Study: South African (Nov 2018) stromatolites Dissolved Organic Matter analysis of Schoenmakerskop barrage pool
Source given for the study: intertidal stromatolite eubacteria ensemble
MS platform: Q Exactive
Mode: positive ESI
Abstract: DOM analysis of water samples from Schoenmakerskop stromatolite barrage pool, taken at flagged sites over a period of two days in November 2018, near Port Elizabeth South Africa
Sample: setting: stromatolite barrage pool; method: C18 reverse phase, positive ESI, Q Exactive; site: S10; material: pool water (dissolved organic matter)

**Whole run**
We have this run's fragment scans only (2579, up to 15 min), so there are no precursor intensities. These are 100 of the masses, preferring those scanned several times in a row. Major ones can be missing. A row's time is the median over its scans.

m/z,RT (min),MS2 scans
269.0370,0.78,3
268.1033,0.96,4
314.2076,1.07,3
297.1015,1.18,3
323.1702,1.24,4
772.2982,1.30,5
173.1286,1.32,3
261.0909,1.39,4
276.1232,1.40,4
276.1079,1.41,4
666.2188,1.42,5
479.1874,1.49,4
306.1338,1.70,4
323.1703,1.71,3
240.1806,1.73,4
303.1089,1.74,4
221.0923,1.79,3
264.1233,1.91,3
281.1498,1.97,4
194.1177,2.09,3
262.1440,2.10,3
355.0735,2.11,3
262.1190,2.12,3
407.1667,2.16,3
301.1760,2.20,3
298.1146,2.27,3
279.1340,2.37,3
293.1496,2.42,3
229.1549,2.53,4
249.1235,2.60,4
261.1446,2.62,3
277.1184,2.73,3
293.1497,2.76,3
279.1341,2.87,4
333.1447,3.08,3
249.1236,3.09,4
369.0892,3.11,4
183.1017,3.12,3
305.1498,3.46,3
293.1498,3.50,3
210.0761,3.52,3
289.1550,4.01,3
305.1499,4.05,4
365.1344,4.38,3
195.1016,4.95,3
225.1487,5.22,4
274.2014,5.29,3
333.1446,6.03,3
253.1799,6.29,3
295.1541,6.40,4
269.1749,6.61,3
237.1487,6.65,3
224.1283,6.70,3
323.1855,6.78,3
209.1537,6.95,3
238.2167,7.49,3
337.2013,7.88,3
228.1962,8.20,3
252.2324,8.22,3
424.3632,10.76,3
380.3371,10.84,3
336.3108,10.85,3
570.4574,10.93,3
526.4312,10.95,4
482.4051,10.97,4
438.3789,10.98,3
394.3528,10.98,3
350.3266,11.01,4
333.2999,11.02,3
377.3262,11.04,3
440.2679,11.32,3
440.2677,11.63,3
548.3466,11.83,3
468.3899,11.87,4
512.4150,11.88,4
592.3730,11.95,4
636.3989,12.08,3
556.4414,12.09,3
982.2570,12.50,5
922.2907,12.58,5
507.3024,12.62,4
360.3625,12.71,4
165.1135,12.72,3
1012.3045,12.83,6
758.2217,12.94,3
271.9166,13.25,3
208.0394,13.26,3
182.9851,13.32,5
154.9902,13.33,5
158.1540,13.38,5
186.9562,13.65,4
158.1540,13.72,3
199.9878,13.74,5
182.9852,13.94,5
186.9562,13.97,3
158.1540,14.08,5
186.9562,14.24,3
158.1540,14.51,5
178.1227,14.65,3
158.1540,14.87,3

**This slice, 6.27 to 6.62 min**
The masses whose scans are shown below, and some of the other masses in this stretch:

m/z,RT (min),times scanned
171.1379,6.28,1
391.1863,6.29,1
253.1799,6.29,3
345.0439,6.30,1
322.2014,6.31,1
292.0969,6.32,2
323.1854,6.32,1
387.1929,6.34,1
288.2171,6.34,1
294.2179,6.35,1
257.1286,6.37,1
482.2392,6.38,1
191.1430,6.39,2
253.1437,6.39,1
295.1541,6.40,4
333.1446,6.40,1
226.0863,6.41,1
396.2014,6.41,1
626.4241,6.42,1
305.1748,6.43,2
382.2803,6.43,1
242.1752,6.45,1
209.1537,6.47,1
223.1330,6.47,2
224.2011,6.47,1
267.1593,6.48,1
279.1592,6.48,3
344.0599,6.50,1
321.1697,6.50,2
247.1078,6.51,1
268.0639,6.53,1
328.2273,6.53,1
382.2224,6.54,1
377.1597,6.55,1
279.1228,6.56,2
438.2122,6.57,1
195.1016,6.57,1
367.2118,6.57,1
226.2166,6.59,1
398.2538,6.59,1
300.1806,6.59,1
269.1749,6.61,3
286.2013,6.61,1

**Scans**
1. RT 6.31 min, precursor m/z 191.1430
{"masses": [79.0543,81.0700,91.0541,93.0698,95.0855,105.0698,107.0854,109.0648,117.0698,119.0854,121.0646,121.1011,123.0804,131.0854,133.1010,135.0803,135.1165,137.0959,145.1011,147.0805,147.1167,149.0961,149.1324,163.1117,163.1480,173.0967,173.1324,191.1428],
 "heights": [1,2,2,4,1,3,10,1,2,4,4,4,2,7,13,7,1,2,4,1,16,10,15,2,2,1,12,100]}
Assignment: Ion formula C13H19O+; adduct and structure open.

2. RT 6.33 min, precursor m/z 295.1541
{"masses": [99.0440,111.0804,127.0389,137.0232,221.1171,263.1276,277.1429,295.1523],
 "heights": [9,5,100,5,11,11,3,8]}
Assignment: Ion C16H23O5+, likely [M+H]+ of C16H22O5; structure open.

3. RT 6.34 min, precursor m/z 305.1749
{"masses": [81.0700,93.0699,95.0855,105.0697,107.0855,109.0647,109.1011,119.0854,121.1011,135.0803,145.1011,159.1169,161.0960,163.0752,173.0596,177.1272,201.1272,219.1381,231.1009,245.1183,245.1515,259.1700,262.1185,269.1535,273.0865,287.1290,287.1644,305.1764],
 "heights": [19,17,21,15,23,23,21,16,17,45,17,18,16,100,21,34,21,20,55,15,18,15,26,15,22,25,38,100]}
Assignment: Fragments: 231.1009 C14H15O3+, 163.0752 C10H11O2+, 135.0803 C9H11O+. Ion formula C18H25O4+; adduct and structure open.

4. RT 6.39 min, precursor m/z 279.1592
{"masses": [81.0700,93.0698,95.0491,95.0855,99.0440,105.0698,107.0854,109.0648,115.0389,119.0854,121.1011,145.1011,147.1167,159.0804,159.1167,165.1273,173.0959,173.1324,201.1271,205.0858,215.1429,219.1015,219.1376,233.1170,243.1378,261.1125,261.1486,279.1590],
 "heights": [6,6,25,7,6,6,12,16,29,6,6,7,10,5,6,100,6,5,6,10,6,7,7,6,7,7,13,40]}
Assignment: Ion formula C16H23O4+; adduct and structure open.

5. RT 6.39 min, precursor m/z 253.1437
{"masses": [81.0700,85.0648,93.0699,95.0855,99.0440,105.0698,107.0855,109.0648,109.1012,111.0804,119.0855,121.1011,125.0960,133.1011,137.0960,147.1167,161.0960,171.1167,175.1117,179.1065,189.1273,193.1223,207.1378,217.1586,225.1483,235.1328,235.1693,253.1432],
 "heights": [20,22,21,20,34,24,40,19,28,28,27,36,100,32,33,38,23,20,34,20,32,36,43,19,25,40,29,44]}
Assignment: Ion formula C14H21O4+; adduct and structure open.

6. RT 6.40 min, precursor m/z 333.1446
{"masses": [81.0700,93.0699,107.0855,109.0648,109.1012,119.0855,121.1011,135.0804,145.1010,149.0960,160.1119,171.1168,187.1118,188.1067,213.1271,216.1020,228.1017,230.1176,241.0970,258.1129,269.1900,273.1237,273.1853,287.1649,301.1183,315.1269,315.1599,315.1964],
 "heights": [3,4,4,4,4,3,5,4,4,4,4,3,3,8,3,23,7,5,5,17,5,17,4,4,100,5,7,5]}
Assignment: Mass differences fit CH4O to 301.1183, C2H4O2 to 273.1237, C2H5NO2 to 258.1129. Ion C17H21N2O5+, likely [M+H]+ of C17H20N2O5; structure open.

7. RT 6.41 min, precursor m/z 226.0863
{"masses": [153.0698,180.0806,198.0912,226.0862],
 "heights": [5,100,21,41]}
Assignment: Fragments: 198.0912 C13H12NO+, 180.0806 C13H10N+, 153.0698 C12H9+. Ion C14H12NO2+, likely [M+H]+ of C14H11NO2; structure open.
Ranked candidates for C14H11NO2 [M+H]+:
6-[(E)-2-phenylethenyl]pyridine-2-carboxylic acid, O=C(O)c1cccc(C=Cc2ccccc2)n1 (0.43)
5-[(E)-2-phenylethenyl]pyridine-2-carboxylic acid, O=C(O)c1ccc(C=Cc2ccccc2)cn1 (0.05)
none of these (0.52)

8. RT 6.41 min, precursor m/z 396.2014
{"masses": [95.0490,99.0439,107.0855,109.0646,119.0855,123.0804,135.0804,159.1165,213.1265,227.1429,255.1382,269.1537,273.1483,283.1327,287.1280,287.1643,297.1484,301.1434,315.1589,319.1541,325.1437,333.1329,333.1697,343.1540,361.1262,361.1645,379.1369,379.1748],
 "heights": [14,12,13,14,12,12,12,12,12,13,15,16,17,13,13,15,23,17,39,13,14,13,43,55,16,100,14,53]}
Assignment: Ion C20H30NO7+, likely [M+NH4]+ of C20H26O7; structure open.

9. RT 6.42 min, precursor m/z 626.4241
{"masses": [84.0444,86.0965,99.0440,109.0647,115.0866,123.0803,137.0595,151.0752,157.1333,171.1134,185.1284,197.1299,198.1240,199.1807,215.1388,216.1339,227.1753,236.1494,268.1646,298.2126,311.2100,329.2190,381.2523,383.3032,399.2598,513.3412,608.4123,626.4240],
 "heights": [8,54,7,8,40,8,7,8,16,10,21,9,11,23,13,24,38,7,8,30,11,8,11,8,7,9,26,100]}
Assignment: Assigned product ions: 227.1753 C12H23N2O2+, 115.0866 C5H11N2O+, 86.0965 C5H12N+. Ion C30H56N7O7+, likely [M+H]+ of C30H55N7O7; structure open. Likely class: Carboxylic acids and derivatives.

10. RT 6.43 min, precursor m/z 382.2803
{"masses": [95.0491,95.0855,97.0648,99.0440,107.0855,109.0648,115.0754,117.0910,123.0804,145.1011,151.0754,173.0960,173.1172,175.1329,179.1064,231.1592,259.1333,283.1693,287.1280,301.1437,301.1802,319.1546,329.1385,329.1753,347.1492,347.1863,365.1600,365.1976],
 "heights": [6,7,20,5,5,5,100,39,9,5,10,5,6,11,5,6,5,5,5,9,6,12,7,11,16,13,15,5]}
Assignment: Assigned product ions: 175.1329 C9H19O3+, 151.0754 C9H11O2+, 123.0804 C8H11O+, 117.0910 C6H13O2+, 115.0754 C6H11O2+, 97.0648 C6H9O+. Ion C18H40NO7+, likely [M+NH4]+ of C18H36O7; structure open.

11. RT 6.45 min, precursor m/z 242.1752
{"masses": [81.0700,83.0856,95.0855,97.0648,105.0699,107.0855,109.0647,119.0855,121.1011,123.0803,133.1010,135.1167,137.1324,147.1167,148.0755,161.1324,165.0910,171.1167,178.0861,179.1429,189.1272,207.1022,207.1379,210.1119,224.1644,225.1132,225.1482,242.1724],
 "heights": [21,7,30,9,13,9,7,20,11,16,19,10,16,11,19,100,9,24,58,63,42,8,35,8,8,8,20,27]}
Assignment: Ion formula C13H24NO3+; adduct and structure open.

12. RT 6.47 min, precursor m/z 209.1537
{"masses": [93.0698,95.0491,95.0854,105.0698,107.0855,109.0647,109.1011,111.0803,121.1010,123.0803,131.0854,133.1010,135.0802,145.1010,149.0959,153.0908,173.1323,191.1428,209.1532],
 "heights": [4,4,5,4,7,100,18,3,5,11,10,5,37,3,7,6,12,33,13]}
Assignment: Ion formula C13H21O2+; adduct and structure open.

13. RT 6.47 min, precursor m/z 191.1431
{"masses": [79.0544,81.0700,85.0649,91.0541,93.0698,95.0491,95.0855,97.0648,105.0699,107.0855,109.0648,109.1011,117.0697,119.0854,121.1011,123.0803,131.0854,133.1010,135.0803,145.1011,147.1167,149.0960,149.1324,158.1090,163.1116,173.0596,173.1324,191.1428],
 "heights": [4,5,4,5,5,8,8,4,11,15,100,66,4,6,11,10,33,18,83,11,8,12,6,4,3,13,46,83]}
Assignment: Ion formula C13H19O+; adduct and structure open.

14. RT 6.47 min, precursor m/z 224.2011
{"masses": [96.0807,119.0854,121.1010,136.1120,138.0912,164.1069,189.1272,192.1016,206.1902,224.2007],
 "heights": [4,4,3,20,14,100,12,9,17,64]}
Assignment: Mass differences fit H2O to 206.1902. Best ion formula, uncertain: C14H26NO+.

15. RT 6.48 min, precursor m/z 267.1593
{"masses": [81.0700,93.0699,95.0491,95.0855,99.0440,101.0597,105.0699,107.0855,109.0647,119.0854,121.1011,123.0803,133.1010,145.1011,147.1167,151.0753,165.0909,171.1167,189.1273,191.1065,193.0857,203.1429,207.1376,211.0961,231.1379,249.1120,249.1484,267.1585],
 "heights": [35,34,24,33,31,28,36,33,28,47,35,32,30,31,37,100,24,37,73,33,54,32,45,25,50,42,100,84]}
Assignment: Assigned ions: 249.1484 C15H21O3+, 193.0857 C11H13O3+, 189.1273 C13H17O+, 151.0753 C9H11O2+. Ion formula C15H23O4+; adduct and structure open.

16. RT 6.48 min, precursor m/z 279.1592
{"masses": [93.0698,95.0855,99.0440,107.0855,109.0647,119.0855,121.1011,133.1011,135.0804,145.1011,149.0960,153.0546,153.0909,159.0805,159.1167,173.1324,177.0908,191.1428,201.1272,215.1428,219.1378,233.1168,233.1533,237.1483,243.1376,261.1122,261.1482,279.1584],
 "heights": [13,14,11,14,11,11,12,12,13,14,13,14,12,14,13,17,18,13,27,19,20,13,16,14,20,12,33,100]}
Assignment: Fragments: 261.1482 C16H21O3+, 201.1272 C14H17O+. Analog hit: Rupestonic acid | C=C(C(=O)O)C1CCC(C)C2CC(=O)C(C)=C2C1 | [M+H]+ | delta +30.0106 | +CH2O. So [M+H]+ of C16H22O4. The scaffold is a hypothesis.

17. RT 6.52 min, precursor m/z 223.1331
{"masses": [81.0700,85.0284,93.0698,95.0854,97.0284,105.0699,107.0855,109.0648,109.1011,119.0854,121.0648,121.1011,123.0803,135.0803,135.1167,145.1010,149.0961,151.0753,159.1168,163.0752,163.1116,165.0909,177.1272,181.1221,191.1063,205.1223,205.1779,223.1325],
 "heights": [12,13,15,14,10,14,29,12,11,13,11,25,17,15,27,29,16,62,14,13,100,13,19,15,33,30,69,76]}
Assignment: Ion formula C13H19O3+; adduct and structure open.

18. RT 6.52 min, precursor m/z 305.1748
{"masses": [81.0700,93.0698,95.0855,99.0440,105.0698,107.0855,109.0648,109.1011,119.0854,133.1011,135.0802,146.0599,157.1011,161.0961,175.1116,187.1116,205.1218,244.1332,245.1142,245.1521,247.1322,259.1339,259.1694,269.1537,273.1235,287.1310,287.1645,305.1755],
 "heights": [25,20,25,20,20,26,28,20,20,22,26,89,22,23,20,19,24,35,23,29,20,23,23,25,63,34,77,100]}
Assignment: Mass differences fit H2O to 287.1645, 2 H2O to 269.1537, CH2O2 to 259.1694. Ion formula C18H25O4+; adduct and structure open.

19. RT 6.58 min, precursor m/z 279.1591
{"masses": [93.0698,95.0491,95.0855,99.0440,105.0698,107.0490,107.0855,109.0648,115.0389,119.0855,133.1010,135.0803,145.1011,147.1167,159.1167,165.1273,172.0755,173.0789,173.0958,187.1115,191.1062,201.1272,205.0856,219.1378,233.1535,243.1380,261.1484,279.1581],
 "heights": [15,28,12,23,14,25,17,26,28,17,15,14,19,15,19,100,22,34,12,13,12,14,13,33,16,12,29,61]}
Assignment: Ion formula C16H23O4+; adduct and structure open.

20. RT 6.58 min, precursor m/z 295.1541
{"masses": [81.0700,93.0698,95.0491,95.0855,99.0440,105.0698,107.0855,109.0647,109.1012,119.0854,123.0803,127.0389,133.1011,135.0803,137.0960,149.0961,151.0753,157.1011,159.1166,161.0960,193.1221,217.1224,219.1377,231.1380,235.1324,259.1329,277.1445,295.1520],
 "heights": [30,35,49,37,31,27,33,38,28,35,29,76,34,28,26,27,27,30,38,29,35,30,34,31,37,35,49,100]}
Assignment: Mass differences fit H2O to 277.1445, 2 H2O to 259.1329, C2H4O2 to 235.1324, C6H10O5 to 133.1011. Fragments with one fitting formula: 159.1166 C12H15+, 127.0389 C6H7O3+, 109.0647 C7H9O+, 95.0855 C7H11+, 95.0491 C6H7O+. No confident formula. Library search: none.

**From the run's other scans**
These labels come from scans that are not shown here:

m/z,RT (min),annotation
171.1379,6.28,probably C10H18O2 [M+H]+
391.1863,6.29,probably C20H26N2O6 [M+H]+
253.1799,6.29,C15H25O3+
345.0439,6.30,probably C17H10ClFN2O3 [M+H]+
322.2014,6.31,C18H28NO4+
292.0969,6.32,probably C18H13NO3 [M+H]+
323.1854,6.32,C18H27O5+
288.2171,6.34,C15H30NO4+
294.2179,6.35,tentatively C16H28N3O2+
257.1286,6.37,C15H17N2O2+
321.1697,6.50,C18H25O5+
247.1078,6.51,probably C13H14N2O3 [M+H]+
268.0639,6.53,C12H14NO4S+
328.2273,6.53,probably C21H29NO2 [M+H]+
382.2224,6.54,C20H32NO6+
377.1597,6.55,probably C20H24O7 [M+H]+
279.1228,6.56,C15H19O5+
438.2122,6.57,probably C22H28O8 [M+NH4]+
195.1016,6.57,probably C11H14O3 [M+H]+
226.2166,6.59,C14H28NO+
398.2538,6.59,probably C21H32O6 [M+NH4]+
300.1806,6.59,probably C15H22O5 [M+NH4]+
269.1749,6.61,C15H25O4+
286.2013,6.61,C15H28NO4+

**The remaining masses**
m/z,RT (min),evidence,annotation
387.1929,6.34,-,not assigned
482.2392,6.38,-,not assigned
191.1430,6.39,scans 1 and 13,C13H19O+
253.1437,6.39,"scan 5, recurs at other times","C14H21O4+ (perhaps background, or a peak's tail)"
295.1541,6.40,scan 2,probably C16H22O5 [M+H]+
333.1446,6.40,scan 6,probably C17H20N2O5 [M+H]+
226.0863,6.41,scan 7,probably C14H11NO2 [M+H]+
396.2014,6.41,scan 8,probably C20H26O7 [M+NH4]+
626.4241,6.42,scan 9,probably C30H55N7O7 [M+H]+
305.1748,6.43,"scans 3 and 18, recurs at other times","C18H25O4+ (perhaps background, or a peak's tail)"
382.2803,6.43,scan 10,probably C18H36O7 [M+NH4]+
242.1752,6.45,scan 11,C13H24NO3+
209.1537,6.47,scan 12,C13H21O2+
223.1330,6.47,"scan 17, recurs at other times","C13H19O3+ (perhaps background, or a peak's tail)"
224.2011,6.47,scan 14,tentatively C14H26NO+
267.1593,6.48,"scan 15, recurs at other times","C15H23O4+ (perhaps background, or a peak's tail)"
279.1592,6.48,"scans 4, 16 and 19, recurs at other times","probably C16H22O4 [M+H]+ (perhaps background, or a peak's tail)"
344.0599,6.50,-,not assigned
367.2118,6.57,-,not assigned